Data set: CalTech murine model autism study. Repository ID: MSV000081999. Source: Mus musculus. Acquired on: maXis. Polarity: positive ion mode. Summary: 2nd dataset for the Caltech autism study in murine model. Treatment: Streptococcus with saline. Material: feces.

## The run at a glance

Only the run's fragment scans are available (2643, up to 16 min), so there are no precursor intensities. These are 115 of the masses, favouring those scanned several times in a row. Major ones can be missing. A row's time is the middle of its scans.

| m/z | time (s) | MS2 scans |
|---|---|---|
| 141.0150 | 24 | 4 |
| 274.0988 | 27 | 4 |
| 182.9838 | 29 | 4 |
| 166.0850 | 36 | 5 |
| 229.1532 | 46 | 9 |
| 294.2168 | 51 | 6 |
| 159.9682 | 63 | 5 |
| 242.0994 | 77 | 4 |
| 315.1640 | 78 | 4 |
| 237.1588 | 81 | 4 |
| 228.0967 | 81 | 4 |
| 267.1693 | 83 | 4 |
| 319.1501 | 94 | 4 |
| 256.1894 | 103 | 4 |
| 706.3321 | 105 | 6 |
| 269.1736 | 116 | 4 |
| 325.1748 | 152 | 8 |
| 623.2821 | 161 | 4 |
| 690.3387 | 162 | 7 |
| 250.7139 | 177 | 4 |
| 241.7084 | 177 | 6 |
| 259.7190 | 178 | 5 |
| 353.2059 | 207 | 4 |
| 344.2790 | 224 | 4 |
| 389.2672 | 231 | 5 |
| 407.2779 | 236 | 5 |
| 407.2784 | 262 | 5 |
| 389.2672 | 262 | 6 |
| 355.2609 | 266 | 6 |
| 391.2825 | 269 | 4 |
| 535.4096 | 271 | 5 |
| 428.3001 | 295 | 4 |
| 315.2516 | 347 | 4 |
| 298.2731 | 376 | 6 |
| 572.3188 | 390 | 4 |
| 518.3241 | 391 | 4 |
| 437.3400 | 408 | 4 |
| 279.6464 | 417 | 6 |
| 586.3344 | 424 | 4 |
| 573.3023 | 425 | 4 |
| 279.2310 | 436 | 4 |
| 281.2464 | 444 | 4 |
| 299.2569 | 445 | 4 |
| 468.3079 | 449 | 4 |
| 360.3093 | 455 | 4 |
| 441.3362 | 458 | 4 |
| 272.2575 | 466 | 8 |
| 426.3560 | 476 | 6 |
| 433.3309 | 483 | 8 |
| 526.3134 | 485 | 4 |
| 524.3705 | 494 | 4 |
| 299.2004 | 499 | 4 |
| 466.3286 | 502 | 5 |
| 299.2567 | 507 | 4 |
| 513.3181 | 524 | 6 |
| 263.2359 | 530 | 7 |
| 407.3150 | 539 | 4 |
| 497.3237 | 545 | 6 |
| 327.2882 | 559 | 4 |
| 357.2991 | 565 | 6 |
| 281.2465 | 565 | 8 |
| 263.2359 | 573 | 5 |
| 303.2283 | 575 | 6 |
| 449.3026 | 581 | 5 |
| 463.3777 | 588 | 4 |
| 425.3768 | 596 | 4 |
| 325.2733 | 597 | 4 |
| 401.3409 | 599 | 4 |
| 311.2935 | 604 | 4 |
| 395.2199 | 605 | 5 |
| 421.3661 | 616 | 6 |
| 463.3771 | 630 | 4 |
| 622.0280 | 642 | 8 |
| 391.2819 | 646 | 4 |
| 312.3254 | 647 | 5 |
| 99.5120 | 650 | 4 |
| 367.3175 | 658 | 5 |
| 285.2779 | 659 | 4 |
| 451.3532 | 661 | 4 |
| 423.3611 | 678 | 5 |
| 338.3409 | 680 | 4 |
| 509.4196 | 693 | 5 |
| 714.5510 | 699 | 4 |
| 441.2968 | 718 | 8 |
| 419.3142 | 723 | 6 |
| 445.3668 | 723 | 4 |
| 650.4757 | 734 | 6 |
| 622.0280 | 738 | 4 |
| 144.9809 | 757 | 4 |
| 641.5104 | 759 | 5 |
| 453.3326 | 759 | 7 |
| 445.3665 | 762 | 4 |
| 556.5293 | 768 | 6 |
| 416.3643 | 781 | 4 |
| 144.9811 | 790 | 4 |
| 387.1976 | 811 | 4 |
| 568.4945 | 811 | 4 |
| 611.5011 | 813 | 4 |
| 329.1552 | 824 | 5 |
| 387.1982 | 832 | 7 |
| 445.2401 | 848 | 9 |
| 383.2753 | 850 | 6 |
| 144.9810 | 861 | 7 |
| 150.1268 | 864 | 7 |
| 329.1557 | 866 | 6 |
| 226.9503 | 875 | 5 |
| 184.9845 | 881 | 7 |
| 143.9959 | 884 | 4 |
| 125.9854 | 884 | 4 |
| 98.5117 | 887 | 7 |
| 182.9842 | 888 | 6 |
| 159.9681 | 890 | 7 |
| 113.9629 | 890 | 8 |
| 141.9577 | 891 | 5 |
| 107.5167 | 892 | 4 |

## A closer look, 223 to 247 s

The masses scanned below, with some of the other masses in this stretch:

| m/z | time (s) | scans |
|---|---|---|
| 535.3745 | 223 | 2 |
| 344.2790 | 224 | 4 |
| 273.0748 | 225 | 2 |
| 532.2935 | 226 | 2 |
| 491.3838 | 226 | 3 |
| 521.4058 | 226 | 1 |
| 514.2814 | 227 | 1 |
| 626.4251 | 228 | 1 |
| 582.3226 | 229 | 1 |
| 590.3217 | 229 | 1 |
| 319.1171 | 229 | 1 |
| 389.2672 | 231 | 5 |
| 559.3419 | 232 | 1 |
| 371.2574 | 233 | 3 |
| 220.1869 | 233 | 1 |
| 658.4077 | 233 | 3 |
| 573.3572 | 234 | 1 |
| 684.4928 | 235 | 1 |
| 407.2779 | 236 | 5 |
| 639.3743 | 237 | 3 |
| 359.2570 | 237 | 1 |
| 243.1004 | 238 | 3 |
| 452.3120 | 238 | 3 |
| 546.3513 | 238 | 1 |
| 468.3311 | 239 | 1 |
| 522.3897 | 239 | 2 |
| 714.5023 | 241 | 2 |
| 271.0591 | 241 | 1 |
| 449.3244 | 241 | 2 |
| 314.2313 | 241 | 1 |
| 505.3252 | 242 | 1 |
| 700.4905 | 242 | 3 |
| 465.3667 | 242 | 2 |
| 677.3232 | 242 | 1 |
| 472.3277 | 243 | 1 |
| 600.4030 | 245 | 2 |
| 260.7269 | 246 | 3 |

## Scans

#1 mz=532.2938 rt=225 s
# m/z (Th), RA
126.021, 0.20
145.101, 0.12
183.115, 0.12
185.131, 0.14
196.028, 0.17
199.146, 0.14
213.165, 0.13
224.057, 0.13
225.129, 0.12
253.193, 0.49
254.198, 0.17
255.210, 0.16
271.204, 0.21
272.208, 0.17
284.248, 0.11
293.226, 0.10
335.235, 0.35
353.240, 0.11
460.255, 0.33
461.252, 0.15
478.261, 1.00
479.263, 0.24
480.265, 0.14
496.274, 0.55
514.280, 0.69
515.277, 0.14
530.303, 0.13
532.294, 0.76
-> Likely formula C26H45NO8S ([M+H]+, ion C26H46NO8S+).
Assigned peaks:
- 126.021 C2H8NO3S+
- 145.101 C11H13+
- 183.115 C14H15+
- 185.131 C14H17+
- 224.057 C7H14NO5S+
- 225.129 C13H21OS+
- 253.193 C19H25+
- 255.210 C19H27+
- 271.204 C19H27O+
- 284.248 C21H32+•
- 335.235 C24H31O+
- 461.252 C23H41O7S+
- 478.261 C26H40NO5S+
- 514.280 C26H44NO7S+
- 532.294 C26H46NO8S+ (precursor)

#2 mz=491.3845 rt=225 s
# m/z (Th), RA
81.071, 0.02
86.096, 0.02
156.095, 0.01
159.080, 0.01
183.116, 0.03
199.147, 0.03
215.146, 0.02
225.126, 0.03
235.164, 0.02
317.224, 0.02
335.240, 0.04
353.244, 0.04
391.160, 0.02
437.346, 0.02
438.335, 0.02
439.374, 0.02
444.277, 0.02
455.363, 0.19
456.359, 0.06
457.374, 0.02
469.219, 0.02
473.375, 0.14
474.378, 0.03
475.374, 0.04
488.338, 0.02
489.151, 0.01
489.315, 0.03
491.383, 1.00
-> Tentative composition C29H51N2O4+. This scan alone may not settle the call.

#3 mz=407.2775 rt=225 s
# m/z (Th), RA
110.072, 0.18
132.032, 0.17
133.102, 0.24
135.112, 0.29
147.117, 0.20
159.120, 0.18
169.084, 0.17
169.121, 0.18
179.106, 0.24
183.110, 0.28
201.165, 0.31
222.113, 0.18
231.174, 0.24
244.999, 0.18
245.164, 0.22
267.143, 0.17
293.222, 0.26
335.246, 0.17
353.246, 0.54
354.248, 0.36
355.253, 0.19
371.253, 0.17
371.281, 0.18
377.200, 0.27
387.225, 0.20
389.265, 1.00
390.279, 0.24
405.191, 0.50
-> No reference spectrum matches. No formula scored well. Losses from the precursor: H2O to 389.265, 3 H2O to 353.246. Fragments with one fitting formula: 135.112 C5H15N2O2+.

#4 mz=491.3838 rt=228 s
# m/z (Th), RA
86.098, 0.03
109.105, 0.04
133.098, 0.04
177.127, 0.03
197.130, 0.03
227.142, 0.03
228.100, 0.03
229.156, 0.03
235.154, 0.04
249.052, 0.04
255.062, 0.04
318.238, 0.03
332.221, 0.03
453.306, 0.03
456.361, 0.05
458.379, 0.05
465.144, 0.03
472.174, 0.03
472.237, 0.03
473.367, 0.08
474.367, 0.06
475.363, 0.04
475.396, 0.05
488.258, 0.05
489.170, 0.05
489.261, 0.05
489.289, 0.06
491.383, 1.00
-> Tentative composition C29H51N2O4+. This scan alone may not settle the call.

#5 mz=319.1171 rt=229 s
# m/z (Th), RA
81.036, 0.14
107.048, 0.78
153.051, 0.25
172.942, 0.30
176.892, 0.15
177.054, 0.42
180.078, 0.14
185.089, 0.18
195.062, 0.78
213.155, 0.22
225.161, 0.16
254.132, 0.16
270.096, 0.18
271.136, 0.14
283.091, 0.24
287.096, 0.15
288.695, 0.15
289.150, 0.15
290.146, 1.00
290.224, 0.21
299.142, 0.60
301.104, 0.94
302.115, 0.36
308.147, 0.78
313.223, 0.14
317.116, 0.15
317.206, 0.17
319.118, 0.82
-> Tentative composition C17H19O6+. Some main peaks are unassigned, so the spectrum may be mixed.

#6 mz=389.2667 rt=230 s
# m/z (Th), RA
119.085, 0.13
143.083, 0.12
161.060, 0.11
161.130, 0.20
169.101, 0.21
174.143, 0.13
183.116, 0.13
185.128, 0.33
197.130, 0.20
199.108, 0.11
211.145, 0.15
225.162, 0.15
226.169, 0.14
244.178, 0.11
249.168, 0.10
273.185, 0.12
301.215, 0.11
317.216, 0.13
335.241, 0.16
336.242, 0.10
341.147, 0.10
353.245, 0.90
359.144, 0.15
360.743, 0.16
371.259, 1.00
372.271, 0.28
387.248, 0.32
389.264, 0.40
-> Likely formula C24H36O4 ([M+H]+, ion C24H37O4+).

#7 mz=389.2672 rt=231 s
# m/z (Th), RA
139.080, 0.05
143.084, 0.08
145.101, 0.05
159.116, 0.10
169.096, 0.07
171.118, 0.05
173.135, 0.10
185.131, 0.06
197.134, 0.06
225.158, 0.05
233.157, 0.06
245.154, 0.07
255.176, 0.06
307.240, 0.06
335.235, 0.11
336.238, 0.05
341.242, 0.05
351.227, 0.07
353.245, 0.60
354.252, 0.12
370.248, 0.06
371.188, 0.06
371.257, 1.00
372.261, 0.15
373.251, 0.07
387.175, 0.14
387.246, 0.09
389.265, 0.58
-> The ion is C24H37O4+. Class: Steroids and steroid derivatives.
Assigned peaks:
- 145.101 C11H13+
- 159.116 C12H15+
- 185.131 C14H17+
- 245.154 C16H21O2+
- 307.240 C23H31+
- 335.235 C24H31O+
- 353.245 C24H33O2+
- 354.252 C24H34O2+•
- 371.257 C24H35O3+
- 389.265 C24H37O4+ (precursor)
Chance of each structure:
- 0.04 3beta-Hydroxy-11-oxo-5beta-chol-8-en-24-oic Acid, CC(CCC(=O)O)C1CCC2C3=C(C(=O)CC21C)C1(C)CCC(O)CC1CC3 as [M+H]+
- 0.04 3,12-Diketocholanic acid, CC(CCC(=O)O)C1CCC2C3CCC4CC(=O)CCC4(C)C3CC(=O)C12C as [M+H]+
- 0.03 3beta,7alpha,12alpha-Trihydroxychol-5-en-24-oic Acid, CC(CCC(=O)O)C1CCC2C3C(O)C=C4CC(O)CCC4(C)C3CC(O)C12C as [M+H-H2O]+
- 0.89 something else

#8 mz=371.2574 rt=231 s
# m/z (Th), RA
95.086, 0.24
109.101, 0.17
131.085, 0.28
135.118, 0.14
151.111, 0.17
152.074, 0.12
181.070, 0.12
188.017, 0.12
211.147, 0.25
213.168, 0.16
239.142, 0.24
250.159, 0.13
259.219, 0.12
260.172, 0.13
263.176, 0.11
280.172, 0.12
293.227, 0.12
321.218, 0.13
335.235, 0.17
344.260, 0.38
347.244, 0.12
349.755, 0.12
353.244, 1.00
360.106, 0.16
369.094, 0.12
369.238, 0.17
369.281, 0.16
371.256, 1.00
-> Tentative composition C24H35O3+.

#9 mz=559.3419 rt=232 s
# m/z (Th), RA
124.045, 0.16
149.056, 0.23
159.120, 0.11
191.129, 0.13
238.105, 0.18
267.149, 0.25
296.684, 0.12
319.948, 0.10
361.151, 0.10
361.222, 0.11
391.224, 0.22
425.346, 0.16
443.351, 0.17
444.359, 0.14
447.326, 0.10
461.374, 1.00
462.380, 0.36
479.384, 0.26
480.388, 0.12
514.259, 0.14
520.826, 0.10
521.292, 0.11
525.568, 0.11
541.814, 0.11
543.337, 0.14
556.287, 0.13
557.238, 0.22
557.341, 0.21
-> Tentative composition C31H52NaO5S+.

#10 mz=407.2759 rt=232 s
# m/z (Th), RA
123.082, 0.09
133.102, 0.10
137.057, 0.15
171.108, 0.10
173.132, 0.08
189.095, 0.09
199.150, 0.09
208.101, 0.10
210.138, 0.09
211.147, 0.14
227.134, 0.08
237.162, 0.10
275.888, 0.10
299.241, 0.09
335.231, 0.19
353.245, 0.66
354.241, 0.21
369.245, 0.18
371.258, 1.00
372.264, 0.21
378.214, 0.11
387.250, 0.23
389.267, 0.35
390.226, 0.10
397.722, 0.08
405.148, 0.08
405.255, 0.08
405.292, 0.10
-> Tentative composition C24H39O5+.
Assigned peaks:
- 173.132 C13H17+
- 211.147 C16H19+
- 353.245 C24H33O2+
- 371.258 C24H35O3+
- 389.267 C24H37O4+

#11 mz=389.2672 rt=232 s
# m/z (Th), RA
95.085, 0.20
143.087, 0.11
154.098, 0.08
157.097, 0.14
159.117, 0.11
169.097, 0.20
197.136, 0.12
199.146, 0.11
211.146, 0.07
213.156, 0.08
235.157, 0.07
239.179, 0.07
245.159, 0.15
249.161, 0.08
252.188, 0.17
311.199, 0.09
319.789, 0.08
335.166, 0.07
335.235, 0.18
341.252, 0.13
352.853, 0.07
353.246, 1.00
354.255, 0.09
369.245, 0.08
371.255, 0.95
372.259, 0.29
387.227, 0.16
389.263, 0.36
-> Likely formula C24H36O4 ([M+H]+, ion C24H37O4+).
Assigned peaks:
- 95.085 C7H11+
- 159.117 C12H15+
- 211.146 C16H19+
- 239.179 C18H23+
- 311.199 C21H27O2+
- 335.235 C24H31O+
- 353.246 C24H33O2+
- 371.255 C24H35O3+
- 389.263 C24H37O4+ (precursor)
Chance of each structure:
- 0.07 3,12-Diketocholanic acid, CC(CCC(=O)O)C1CCC2C3CCC4CC(=O)CCC4(C)C3CC(=O)C12C as [M+H]+
- 0.04 3beta,7alpha,12alpha-Trihydroxychol-5-en-24-oic Acid, CC(CCC(=O)O)C1CCC2C3C(O)C=C4CC(O)CCC4(C)C3CC(O)C12C as [M+H-H2O]+
- 0.04 CC(CCC(=O)O)C1CCC2C3C(O)C(O)C4CC(O)CCC4(C)C3CC(O)C12C as [M+H-2H2O]+
- 0.85 something else

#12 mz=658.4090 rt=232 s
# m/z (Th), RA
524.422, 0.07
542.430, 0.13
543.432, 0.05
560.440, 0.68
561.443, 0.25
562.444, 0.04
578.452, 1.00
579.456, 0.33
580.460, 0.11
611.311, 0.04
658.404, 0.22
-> Tentative composition C33H60N3O8S+.
Assigned peaks:
- 542.430 C30H60N3O3S+
- 560.440 C33H58N3O4+
- 578.452 C33H60N3O5+
- 658.404 C33H60N3O8S+ (precursor)
Chance of each structure for C33H59N3O8S [M+H]+:
- 0.08 CC(=O)NCCCCNCCCNC(=O)CCC(C)C1CCC2C3C(O)CC4CC(OS(=O)(=O)O)CCC4(C)C3CC(O)C12C (in silico)
- 0.04 CC(=O)NCCCNCCCCNC(=O)CCC(C)C1CCC2C3C(O)CC4CC(OS(=O)(=O)O)CCC4(C)C3CC(O)C12C (in silico)
- 0.03 CC(=O)NCCCCNCCCNC(=O)CCC(C)C1CCC2C3C(OS(=O)(=O)O)CC4CC(O)CCC4(C)C3CC(O)C12C (in silico)
- 0.85 something else

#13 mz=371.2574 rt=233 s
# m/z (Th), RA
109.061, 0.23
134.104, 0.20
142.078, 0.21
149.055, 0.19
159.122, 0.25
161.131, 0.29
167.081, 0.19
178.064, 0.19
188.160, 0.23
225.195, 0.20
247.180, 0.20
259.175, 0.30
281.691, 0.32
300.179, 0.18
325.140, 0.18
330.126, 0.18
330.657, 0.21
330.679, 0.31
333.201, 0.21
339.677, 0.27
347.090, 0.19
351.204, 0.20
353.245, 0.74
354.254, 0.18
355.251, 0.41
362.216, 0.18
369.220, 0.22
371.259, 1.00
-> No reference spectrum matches. No formula scored well. Losses from the precursor: H2O to 353.245. Fragments with one fitting formula: 161.131 C12H17+.

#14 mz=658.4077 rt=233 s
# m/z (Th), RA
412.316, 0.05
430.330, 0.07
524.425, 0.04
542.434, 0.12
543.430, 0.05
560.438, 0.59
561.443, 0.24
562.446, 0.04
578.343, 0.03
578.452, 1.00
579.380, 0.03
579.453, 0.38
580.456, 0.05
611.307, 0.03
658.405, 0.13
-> Tentative composition C33H60N3O8S+.
Assigned peaks:
- 542.434 C30H60N3O3S+
- 560.438 C33H58N3O4+
- 578.452 C33H60N3O5+
- 658.405 C33H60N3O8S+ (precursor)
Chance of each structure for C33H59N3O8S [M+H]+:
- 0.08 CC(=O)NCCCCNCCCNC(=O)CCC(C)C1CCC2C3C(O)CC4CC(OS(=O)(=O)O)CCC4(C)C3CC(O)C12C (in silico)
- 0.04 CC(=O)NCCCNCCCCNC(=O)CCC(C)C1CCC2C3C(O)CC4CC(OS(=O)(=O)O)CCC4(C)C3CC(O)C12C (in silico)
- 0.03 CC(=O)NCCCCNCCCNC(=O)CCC(C)C1CCC2C3C(OS(=O)(=O)O)CC4CC(O)CCC4(C)C3CC(O)C12C (in silico)
- 0.85 something else

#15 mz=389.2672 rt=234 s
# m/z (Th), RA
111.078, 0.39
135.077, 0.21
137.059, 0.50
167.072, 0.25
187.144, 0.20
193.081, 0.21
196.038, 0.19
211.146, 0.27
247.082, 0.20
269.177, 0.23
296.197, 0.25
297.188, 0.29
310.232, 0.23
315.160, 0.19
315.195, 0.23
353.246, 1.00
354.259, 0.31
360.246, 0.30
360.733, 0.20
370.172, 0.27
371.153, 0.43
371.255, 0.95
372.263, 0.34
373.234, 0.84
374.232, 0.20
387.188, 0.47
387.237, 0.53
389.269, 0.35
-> Likely formula C24H36O4 ([M+H]+, ion C24H37O4+).

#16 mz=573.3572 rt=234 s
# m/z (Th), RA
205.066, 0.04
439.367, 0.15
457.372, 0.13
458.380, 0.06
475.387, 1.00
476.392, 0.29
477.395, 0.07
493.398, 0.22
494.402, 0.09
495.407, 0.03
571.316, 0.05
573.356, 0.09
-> Likely formula C29H52N2O7S ([M+H]+, ion C29H53N2O7S+).
Assigned peaks:
- 439.367 C26H51N2OS+
- 458.380 C26H52NO5+
- 475.387 C29H51N2O3+
- 493.398 C29H53N2O4+
- 573.356 C29H53N2O7S+ (precursor)
Chance of each structure for C29H52N2O7S [M+H]+:
- 0.17 CC(CCC(=O)NCCCCCN)C1CCC2C3C(O)CC4CC(OS(=O)(=O)O)CCC4(C)C3CC(O)C12C (in silico)
- 0.03 CC(CCC(=O)NCCCCCN)C1CCC2C3C(O)CC4CC(O)CCC4(C)C3CC(OS(=O)(=O)O)C12C (in silico)
- 0.80 something else

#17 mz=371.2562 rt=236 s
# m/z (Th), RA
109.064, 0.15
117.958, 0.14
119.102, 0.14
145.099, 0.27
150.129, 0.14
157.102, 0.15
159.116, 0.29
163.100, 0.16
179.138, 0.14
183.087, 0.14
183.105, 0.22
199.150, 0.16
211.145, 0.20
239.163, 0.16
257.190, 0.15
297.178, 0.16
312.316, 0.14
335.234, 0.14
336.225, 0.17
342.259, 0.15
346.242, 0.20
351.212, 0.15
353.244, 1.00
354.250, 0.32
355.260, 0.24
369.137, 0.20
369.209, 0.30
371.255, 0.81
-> Tentative composition C24H35O3+. Some main peaks are unassigned, so the spectrum may be mixed.

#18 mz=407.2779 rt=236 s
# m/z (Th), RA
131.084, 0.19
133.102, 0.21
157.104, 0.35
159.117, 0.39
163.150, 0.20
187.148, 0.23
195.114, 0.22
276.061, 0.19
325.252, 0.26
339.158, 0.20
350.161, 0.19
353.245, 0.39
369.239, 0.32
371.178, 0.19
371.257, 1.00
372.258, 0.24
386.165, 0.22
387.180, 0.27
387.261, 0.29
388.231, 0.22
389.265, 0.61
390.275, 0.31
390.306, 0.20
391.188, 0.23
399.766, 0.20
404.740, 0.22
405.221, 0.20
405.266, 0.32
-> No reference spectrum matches. No formula scored well. Losses from the precursor: H2O to 389.265, 2 H2O to 371.257, 3 H2O to 353.245. Fragments with one fitting formula: 159.117 C12H15+, 131.084 C10H11+.

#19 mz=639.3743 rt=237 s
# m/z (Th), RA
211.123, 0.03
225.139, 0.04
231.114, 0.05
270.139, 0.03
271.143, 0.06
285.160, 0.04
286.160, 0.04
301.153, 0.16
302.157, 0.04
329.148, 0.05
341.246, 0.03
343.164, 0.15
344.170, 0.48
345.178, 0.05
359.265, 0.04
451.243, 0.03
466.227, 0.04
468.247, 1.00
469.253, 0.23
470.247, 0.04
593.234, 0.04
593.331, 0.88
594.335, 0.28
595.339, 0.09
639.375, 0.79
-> Likely formula C35H50N4O7 ([M+H]+, ion C35H51N4O7+).
Assigned peaks:
- 271.143 C16H19N2O2+
- 301.153 C17H21N2O3+
- 329.148 C18H21N2O4+
- 343.164 C19H23N2O4+
- 344.170 C16H26NO7+
- 345.178 C19H25N2O4+
- 468.247 C26H34N3O5+
- 593.331 C33H45N4O6+
- 639.375 C35H51N4O7+ (precursor)

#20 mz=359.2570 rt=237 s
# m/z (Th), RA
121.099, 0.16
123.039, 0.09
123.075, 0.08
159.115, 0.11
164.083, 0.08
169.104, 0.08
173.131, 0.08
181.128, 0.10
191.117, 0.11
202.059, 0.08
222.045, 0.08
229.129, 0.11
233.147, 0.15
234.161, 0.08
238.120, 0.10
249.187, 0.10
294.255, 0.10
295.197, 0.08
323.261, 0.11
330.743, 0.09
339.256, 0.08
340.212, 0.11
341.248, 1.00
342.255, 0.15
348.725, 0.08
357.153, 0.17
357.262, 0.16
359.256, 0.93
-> Tentative composition C23H35O3+.

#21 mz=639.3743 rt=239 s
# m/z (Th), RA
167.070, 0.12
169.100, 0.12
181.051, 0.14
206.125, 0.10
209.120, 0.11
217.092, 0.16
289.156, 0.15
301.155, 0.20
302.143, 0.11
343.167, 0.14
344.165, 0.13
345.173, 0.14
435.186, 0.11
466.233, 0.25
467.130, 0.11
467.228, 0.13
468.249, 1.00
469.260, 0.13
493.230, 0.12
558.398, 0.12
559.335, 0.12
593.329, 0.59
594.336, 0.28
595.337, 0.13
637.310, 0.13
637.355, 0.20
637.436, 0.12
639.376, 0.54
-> Likely formula C35H50N4O7 ([M+H]+, ion C35H51N4O7+). Class: Tetrapyrroles and derivatives. This scan alone may not settle the call.
Assigned peaks:
- 167.070 C9H11O3+
- 169.100 C13H13+
- 209.120 C15H15N+•
- 217.092 C7H13N4O4+
- 289.156 C21H21O+
- 301.155 C17H21N2O3+
- 343.167 C24H23O2+
- 344.165 C23H22NO2+
- 345.173 C23H23NO2+•
- 435.186 C20H27N4O7+
- 466.233 C26H32N3O5+
- 467.228 C25H31N4O5+
- 468.249 C26H34N3O5+
- 493.230 C28H33N2O6+
- 559.335 C31H47N2O7+
- 593.329 C33H45N4O6+
- 594.336 C33H46N4O6+•
- 639.376 C35H51N4O7+ (precursor)

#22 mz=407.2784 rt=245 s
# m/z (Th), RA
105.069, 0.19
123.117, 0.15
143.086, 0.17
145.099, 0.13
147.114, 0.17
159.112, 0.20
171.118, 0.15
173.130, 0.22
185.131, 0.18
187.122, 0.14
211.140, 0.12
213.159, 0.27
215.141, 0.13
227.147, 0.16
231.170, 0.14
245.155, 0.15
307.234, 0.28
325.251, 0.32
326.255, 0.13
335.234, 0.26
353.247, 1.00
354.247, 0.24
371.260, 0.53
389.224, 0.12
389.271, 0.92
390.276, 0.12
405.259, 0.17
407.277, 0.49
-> The ion is C24H39O5+.

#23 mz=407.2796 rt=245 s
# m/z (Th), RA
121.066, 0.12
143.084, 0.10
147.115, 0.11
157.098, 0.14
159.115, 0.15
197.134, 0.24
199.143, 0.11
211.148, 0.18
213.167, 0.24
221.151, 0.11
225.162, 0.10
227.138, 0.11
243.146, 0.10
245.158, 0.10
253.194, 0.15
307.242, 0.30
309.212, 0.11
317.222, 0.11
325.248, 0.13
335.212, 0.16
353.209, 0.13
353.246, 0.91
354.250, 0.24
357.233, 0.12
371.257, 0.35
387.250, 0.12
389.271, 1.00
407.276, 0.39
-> Likely formula C24H38O5 ([M+H]+, ion C24H39O5+).

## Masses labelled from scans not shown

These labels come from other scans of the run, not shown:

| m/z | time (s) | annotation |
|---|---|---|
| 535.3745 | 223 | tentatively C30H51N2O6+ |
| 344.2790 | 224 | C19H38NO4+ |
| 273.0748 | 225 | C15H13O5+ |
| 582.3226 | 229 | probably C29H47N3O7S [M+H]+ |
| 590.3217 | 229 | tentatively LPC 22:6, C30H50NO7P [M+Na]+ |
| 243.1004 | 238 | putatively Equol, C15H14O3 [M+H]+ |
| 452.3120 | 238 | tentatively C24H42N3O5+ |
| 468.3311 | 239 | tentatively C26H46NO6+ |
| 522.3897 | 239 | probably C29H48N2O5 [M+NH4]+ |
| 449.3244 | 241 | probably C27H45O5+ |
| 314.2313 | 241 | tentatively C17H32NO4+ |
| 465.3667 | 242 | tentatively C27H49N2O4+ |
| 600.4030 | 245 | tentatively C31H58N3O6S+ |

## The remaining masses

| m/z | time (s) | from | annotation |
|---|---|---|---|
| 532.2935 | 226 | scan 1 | probably C26H45NO8S [M+H]+ |
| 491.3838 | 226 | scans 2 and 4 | tentatively C29H51N2O4+ |
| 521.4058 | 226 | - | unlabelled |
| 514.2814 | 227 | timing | probably [M+H-H2O]+ of the molecule that gives 532.2935 (C26H45NO8S) |
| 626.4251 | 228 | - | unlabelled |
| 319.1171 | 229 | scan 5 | tentatively C17H19O6+ (the spectrum may be mixed) |
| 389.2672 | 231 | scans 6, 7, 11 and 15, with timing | probably [M+H-H2O]+ of the molecule that gives 407.2779 (C24H38O5) |
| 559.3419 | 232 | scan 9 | tentatively C31H52NaO5S+ |
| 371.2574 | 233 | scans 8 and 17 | tentatively C24H35O3+ |
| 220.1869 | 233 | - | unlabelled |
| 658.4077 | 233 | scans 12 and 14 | tentatively C33H60N3O8S+ |
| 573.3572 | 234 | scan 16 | probably C29H52N2O7S [M+H]+ |
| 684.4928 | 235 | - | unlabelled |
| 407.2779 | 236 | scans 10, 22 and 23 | probably C24H38O5 [M+H]+ |
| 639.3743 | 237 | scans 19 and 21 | probably C35H50N4O7 [M+H]+ |
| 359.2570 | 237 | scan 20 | tentatively C23H35O3+ |
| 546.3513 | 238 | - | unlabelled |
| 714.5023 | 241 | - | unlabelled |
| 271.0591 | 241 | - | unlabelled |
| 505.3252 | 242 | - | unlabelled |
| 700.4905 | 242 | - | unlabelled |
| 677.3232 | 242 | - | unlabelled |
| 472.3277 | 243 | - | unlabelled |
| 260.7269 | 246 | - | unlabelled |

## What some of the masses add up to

- At 226 s, 2 masses probably come from one molecule, C26H45NO8S: 532.2935 [M+H]+ and 514.2814 [M+H-H2O]+.
- At 236 s, 2 masses probably come from one molecule, C24H38O5: 407.2779 [M+H]+ and 389.2672 [M+H-H2O]+.